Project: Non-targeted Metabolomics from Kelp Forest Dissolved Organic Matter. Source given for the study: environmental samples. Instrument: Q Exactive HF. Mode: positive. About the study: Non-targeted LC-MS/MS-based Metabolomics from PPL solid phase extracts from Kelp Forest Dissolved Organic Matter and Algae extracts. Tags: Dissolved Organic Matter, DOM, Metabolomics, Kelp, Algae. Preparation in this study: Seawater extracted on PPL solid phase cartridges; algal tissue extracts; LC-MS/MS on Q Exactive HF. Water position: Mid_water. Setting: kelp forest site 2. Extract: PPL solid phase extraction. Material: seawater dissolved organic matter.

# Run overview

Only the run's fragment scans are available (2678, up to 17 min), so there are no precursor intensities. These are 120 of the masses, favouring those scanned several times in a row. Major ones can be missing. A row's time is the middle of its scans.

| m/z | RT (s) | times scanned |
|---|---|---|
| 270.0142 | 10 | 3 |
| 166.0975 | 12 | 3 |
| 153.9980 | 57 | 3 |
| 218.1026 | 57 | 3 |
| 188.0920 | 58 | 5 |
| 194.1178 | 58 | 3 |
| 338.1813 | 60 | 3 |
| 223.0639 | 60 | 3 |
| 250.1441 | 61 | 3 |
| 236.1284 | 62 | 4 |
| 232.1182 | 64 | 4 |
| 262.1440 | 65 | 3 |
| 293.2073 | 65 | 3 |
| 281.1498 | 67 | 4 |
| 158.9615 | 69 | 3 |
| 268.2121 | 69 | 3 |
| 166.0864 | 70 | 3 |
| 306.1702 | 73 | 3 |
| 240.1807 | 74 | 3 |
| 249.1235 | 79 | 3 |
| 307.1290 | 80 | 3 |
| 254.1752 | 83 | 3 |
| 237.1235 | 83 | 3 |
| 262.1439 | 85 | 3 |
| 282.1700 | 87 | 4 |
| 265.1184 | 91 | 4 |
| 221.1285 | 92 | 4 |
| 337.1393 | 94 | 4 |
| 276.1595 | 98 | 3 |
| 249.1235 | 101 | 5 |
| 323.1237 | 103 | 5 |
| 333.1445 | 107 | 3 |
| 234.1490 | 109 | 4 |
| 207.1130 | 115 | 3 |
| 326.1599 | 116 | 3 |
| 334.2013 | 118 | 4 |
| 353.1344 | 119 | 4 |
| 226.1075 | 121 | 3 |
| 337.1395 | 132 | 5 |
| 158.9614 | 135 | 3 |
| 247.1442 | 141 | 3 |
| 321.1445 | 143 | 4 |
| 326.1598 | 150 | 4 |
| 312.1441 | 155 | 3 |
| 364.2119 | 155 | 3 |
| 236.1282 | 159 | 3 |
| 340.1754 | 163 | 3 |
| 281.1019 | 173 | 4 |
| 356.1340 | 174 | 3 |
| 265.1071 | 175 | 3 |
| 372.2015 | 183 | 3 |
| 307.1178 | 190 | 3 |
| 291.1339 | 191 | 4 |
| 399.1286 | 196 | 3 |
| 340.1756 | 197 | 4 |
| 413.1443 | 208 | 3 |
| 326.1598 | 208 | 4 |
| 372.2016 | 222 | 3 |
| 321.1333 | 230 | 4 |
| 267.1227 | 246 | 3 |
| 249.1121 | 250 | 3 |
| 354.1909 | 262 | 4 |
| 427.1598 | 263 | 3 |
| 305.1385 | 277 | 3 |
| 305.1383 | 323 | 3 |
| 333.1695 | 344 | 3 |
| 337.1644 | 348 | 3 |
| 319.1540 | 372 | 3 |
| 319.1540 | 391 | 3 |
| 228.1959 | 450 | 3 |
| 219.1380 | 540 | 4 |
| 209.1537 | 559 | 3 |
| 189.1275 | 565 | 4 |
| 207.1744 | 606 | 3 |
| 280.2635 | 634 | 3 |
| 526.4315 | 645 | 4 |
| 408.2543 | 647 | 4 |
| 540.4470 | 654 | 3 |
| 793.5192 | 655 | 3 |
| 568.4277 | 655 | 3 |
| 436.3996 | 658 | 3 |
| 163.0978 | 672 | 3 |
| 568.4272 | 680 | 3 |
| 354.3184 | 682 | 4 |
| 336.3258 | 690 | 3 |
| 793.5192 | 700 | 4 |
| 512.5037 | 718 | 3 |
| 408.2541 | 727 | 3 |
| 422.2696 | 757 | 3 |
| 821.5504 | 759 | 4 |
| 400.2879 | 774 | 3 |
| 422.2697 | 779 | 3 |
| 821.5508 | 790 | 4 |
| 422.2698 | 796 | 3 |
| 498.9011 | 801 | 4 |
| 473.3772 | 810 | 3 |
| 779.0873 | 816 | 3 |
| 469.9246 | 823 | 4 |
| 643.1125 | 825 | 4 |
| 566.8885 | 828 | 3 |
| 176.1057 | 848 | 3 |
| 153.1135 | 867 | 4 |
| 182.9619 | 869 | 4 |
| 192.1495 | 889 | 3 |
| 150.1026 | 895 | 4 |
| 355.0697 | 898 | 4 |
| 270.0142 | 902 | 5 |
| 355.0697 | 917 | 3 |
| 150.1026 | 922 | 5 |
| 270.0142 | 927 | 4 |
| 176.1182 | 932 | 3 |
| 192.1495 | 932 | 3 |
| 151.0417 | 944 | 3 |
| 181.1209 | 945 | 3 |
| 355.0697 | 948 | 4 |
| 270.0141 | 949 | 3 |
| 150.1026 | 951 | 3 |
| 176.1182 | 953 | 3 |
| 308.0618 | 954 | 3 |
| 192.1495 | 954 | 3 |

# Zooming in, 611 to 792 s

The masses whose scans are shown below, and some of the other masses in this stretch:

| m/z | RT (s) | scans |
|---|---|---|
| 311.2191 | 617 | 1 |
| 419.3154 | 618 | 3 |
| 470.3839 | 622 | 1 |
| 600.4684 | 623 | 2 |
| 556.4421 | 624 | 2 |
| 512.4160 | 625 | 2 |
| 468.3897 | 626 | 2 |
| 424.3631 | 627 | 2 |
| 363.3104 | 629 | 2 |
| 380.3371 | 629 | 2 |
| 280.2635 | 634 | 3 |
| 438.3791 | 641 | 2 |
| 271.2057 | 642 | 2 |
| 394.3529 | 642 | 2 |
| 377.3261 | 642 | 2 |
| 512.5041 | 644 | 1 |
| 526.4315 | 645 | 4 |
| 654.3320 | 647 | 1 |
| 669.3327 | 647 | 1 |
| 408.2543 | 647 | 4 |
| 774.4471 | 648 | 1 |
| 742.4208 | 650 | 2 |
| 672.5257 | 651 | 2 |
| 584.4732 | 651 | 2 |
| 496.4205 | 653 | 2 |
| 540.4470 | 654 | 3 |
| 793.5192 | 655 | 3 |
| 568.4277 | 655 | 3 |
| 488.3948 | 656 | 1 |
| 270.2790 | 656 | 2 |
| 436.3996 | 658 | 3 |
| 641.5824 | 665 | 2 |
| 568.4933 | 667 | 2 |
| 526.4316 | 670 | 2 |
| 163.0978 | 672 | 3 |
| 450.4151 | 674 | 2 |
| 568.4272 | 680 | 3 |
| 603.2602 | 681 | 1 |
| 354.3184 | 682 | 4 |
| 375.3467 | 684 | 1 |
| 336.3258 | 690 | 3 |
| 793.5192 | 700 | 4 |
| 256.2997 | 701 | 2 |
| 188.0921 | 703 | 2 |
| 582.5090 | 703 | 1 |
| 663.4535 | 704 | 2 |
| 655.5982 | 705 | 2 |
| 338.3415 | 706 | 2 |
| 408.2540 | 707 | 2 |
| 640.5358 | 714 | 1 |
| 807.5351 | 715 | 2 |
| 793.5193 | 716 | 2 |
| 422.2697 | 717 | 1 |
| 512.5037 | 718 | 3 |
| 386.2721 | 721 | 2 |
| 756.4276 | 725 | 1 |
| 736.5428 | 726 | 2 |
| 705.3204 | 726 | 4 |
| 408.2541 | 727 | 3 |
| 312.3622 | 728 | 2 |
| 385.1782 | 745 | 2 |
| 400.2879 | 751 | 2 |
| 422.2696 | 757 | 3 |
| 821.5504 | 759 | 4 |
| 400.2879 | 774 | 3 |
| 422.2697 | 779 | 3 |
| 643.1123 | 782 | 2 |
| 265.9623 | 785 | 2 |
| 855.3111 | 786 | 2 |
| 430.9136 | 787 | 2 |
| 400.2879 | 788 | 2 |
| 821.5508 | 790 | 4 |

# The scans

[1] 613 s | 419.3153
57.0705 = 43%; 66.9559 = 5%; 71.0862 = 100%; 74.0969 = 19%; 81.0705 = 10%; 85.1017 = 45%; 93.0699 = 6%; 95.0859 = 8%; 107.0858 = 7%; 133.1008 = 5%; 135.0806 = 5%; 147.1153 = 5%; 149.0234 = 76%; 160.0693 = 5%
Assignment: C26H43O4+; most likely C26H42O4 as [M+H]+. No structure assigned. (p = 0.95) Likely class: Benzene and substituted derivatives.

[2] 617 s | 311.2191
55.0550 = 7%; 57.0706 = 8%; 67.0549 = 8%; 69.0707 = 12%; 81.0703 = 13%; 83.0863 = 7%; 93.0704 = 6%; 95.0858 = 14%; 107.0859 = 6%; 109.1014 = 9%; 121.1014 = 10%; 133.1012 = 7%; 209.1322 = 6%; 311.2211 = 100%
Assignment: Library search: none. No confident formula. Fragments with one fitting formula: 109.1014 C8H13+, 107.0859 C8H11+, 95.0858 C7H11+, 81.0703 C6H9+, 67.0549 C5H7+.

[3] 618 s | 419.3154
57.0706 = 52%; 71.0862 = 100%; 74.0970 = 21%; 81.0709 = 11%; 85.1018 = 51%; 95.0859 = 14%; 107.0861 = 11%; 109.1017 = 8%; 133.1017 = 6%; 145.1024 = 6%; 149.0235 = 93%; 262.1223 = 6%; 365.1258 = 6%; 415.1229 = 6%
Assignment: C26H43O4+; most likely C26H42O4 as [M+H]+. No structure assigned. (p = 0.94) Likely class: Benzene and substituted derivatives.

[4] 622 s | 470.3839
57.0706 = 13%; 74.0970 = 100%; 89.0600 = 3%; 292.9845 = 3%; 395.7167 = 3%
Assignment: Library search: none. Tentative formulas, best first: C27H52NO5+, score 0.69. If right, neutral C27H51NO5, [M+H]+. Fragments with one fitting formula: 74.0970 C4H12N+.

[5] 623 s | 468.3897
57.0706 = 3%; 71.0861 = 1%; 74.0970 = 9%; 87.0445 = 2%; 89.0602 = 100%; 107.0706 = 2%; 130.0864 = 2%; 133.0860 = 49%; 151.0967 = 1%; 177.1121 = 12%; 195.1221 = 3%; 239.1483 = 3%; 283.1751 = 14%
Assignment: C24H54NO7+; most likely C24H50O7 as [M+NH4]+. No structure assigned. (p = 0.83). Likely class: Organooxygen compounds.
Chance of each structure for C24H50O7 [M+NH4]+: Hexaethylene glycol monododecyl ether, CCCCCCCCCCCCOCCOCCOCCOCCOCCOCCO: 0.38; CCCCCCCCCCC(C)OCCOCCOCCOCCOCCOCCO (in silico): 0.05; other: 0.57

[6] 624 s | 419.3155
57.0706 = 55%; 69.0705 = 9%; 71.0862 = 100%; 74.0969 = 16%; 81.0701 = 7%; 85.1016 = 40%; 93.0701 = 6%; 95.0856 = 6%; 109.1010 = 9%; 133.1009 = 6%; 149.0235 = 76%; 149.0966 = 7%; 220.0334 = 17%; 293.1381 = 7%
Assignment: Tentatively Diisononyl phthalate, CC(C)CCCCCCOC(=O)c1ccccc1C(=O)OCCCCCCC(C)C or a related isomer (C26H42O4, [M+H]+). (p = 0.57) Likely class: Benzene and substituted derivatives.

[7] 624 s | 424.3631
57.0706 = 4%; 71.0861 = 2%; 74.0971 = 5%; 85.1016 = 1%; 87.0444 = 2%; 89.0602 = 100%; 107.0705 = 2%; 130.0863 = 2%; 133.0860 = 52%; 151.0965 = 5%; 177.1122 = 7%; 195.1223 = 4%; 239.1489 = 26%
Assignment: Likely Laureth-5, CCCCCCCCCCCCOCCOCCOCCOCCOCCO or a close isomer (C22H46O6, [M+NH4]+). (p = 0.77). Likely class: Organooxygen compounds.
Chance of each structure for C22H46O6 [M+NH4]+: Laureth-5, CCCCCCCCCCCCOCCOCCOCCOCCOCCO: 0.49; CCCCCCCCCCC(C)OCCOCCOCCOCCOCCO: 0.17; CCCCCCCCCC(CC)OCCOCCOCCOCCOCCO: 0.09; CCCCCCCC(CCCC)OCCOCCOCCOCCOCCO: 0.04; other: 0.21

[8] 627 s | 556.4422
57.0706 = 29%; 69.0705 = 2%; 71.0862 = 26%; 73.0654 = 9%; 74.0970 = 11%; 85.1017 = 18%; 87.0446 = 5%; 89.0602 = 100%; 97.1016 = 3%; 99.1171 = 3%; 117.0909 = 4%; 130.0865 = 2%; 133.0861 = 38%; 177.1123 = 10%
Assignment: Likely Octaethylene glycol monododecyl ether, CCCCCCCCCCCCOCCOCCOCCOCCOCCOCCOCCOCCO or a close isomer (C28H58O9, [M+NH4]+). (p = 0.74) Likely class: Organooxygen compounds.

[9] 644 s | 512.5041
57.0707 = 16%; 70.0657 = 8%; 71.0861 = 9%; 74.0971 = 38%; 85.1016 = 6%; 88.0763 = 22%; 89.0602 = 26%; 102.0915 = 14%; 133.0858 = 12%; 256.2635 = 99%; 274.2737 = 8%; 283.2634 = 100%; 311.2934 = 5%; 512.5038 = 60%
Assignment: The ion is C32H66NO3+. A better scan would help confirm this. (p = 0.96)

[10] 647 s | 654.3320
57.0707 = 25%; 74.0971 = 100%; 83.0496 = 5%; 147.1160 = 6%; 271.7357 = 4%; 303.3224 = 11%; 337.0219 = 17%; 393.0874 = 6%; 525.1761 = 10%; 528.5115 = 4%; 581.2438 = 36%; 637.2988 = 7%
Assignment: Ion formula probably C33H54NO8P2+. A better scan would help confirm this. (p = 0.76)

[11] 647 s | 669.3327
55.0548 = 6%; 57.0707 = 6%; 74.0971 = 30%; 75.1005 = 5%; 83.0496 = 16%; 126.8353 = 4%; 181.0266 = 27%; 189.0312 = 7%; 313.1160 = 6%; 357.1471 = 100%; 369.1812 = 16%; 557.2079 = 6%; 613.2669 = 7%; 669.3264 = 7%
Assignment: C34H55O9P2+; most likely C34H54O9P2 as [M+H]+. No structure assigned. A better scan would help confirm this. (p = 0.79).
Chance of each structure for C34H54O9P2 [M+H]+: COP(=O)(OCC1(CO)COP(=O)(Oc2ccc(C(C)(C)C)cc2C(C)(C)C)OC1)Oc1ccc(C(C)(C)C)cc1C(C)(C)C (in silico): 0.15; other: 0.85

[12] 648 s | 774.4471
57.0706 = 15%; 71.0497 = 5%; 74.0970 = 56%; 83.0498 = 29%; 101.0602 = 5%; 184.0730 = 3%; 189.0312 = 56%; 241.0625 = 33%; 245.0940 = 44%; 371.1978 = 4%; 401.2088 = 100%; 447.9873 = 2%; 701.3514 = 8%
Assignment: A weak lead: PE 36:6, C41H70NO8P, [M+K]+. Another ion of the same compound would help confirm this. (p = 0.57)

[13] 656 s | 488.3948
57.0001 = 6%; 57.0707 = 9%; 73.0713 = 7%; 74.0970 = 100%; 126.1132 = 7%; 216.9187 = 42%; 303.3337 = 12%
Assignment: Ion formula probably C27H54NO6+. (p = 0.82)

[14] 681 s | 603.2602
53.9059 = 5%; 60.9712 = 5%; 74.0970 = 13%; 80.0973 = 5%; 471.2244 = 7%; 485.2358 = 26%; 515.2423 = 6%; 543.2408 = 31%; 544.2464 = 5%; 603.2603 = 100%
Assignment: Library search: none. No confident formula. Mass differences fit C2H4O2 to 543.2408. Fragments with one fitting formula: 74.0970 C4H12N+.

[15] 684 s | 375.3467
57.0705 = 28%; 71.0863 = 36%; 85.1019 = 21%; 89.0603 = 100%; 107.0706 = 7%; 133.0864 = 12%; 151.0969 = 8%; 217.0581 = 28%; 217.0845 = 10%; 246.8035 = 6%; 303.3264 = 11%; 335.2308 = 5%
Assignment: Tentatively 1-[2-[2-(2-butoxyethoxy)ethoxy]ethoxy]dodecane, CCCCCCCCCCCCOCCOCCOCCOCCCC or a related isomer (C22H46O4, [M+H]+). (p = 0.59) Likely class: Organooxygen compounds.

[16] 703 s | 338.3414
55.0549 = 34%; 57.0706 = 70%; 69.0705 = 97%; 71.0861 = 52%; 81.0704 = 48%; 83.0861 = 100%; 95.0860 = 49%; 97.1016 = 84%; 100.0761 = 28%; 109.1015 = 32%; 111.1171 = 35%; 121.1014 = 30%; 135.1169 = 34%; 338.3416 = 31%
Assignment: Fragment formulas: 97.1016 C7H13+, 83.0861 C6H11+, 69.0705 C5H9+, 57.0706 C4H9+. The ion is C22H44NO+. (p = 1.00) Likely class: Fatty Acyls. Possibly formed in the source.

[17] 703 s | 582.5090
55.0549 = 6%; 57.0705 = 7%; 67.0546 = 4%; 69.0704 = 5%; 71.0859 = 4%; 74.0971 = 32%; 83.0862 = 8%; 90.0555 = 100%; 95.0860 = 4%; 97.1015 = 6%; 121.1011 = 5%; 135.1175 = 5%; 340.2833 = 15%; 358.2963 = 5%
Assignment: Assigned product ions: 90.0555 C3H8NO2+, 83.0862 C6H11+, 74.0971 C4H12N+. Ion formula probably C35H68NO5+. (p = 0.80)

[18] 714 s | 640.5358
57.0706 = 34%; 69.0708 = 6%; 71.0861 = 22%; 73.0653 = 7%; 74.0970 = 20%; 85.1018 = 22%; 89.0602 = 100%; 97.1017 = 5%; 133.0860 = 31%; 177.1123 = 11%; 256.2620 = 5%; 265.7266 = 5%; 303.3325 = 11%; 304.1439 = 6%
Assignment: Peaks explained: 85.1018 C6H13+, 57.0706 C4H9+. The ion is C34H74NO9+. (p = 0.98) Likely class: Organooxygen compounds.

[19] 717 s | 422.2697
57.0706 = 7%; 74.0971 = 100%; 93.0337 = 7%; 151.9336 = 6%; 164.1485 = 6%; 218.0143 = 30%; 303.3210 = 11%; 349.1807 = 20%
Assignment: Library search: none. No confident formula. Fragments with one fitting formula: 93.0337 C6H5O+, 74.0971 C4H12N+.

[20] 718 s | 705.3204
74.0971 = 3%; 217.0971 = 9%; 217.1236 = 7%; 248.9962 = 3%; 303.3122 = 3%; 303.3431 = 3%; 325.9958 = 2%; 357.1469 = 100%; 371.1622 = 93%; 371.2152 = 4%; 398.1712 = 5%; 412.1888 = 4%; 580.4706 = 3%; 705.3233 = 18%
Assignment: Level 4: C37H42F2N6O6 | [M+H]+.

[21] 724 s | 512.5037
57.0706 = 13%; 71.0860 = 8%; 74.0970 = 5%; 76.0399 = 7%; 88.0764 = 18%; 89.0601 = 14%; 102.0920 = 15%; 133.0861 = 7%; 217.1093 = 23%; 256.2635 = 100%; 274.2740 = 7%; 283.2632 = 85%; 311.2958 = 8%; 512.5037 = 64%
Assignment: The ion is C32H66NO3+. (p = 0.99)

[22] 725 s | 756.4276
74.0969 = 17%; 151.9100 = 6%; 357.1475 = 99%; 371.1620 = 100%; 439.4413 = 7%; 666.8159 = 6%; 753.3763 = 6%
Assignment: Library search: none. Tentative formulas, best first: C37H62N3O13+, score 0.11. Fragments with one fitting formula: 74.0969 C4H12N+.

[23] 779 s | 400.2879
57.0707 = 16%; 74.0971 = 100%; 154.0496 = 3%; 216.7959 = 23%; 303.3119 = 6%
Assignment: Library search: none. Tentative formulas, best first: C22H42NO3S+, score 0.50. Fragments with one fitting formula: 74.0971 C4H12N+.

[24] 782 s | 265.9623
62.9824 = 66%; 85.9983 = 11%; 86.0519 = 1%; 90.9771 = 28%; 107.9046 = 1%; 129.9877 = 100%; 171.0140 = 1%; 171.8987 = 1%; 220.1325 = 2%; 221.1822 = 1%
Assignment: Reads as inorganic or metal-containing ion. (p = 0.80)

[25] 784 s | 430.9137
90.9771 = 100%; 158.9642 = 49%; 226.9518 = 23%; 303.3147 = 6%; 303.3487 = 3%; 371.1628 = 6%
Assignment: Reads as salt cluster ion. (p = 0.84)

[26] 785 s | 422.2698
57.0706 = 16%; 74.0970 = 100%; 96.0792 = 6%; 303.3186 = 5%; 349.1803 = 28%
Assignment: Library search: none. Tentative formulas, best first: C27H36NO3+, score 0.34. Fragments with one fitting formula: 74.0970 C4H12N+.

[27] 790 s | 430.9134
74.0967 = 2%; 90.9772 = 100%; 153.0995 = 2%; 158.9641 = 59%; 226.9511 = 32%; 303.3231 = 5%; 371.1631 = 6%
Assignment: Reads as salt cluster ion. (p = 0.84)

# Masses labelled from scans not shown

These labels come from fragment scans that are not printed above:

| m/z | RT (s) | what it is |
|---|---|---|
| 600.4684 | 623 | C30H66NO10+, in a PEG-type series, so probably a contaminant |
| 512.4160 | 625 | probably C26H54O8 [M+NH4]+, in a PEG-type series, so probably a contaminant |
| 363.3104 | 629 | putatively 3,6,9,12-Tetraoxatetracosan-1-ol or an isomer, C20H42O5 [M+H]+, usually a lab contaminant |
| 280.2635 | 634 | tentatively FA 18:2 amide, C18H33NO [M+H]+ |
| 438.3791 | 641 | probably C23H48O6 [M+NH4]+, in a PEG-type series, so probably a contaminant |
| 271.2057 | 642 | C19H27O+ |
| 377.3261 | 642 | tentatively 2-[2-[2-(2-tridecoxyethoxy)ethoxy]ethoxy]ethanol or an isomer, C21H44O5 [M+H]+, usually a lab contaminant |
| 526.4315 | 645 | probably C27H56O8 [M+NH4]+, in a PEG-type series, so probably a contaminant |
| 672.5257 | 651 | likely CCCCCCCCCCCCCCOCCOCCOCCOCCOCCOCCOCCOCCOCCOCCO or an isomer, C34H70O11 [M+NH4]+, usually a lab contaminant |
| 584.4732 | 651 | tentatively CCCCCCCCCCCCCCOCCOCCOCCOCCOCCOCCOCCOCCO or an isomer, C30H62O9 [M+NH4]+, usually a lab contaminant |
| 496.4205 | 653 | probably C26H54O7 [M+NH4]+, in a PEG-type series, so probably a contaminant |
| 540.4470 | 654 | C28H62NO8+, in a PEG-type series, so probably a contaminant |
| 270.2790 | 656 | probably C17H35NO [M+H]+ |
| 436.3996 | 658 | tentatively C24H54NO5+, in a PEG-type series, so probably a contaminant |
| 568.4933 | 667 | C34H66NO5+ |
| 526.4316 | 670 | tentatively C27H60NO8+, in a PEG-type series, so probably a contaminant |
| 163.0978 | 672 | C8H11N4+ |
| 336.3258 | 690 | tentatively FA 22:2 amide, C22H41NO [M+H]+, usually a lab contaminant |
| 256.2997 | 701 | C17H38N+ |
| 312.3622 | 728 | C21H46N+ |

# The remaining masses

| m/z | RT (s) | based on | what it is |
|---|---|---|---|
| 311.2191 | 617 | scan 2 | not assigned |
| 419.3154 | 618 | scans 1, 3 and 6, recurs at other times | tentatively Diisononyl phthalate or an isomer, C26H42O4 [M+H]+, usually a lab contaminant (perhaps background, or a peak's tail) |
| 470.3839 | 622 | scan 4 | not assigned |
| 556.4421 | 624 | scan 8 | likely Octaethylene glycol monododecyl ether or an isomer, C28H58O9 [M+NH4]+, usually a lab contaminant |
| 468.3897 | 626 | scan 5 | probably C24H50O7 [M+NH4]+, in a PEG-type series, so probably a contaminant |
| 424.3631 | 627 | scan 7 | likely Laureth-5 or an isomer, C22H46O6 [M+NH4]+, usually a lab contaminant |
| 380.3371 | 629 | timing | probably [M+NH4]+ of the molecule that gives 363.3104 (putatively 3,6,9,12-Tetraoxatetracosan-1-ol or an isomer), usually a lab contaminant |
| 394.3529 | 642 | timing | probably [M+NH4]+ of the molecule that gives 377.3261 (C21H44O5), usually a lab contaminant |
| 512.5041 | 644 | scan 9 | probably C32H66NO3+ |
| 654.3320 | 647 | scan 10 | tentatively C33H54NO8P2+ |
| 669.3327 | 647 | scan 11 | probably C34H54O9P2 [M+H]+ |
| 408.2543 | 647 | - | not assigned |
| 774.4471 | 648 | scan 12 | tentatively PE 36:6, C41H70NO8P [M+K]+ |
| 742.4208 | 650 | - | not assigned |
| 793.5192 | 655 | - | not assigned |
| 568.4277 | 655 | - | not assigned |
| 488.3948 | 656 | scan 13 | tentatively C27H54NO6+ |
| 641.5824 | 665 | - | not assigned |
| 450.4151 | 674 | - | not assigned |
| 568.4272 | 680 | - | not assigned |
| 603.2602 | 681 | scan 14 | not assigned |
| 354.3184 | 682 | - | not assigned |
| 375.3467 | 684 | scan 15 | tentatively 1-[2-[2-(2-butoxyethoxy)ethoxy]ethoxy]dodecane or an isomer, C22H46O4 [M+H]+, usually a lab contaminant |
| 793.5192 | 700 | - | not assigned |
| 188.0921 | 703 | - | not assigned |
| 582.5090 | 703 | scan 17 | tentatively C35H68NO5+ |
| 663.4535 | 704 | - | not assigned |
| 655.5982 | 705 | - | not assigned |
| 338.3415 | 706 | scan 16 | C22H44NO+ |
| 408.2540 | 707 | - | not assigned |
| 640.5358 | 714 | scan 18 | C34H74NO9+ |
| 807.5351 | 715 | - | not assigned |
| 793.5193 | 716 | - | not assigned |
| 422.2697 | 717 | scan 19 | not assigned |
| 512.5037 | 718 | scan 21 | C32H66NO3+ |
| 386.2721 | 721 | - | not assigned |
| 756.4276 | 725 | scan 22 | not assigned |
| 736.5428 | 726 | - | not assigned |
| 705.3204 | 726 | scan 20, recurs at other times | probably C37H42F2N6O6 [M+H]+ (perhaps background, or a peak's tail) |
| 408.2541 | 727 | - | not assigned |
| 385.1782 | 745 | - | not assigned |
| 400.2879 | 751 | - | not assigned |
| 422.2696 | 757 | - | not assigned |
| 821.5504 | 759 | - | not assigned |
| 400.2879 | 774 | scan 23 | not assigned |
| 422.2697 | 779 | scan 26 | not assigned |
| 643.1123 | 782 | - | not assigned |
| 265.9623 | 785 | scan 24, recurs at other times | probably an inorganic or metal-containing ion (perhaps background, or a peak's tail) |
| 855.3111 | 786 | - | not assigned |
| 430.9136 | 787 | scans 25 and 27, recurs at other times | probably a salt cluster ion (perhaps background, or a peak's tail) |
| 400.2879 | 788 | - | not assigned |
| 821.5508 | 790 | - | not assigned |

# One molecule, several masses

- At 629 s, 2 masses probably come from one molecule, putatively 3,6,9,12-Tetraoxatetracosan-1-ol or an isomer (C20H42O5), usually a lab contaminant: 363.3104 [M+H]+ and 380.3371 [M+NH4]+.
- At 642 s, 2 masses probably come from one molecule, tentatively 2-[2-[2-(2-tridecoxyethoxy)ethoxy]ethoxy]ethanol or an isomer (C21H44O5), usually a lab contaminant: 377.3261 [M+H]+ and 394.3529 [M+NH4]+.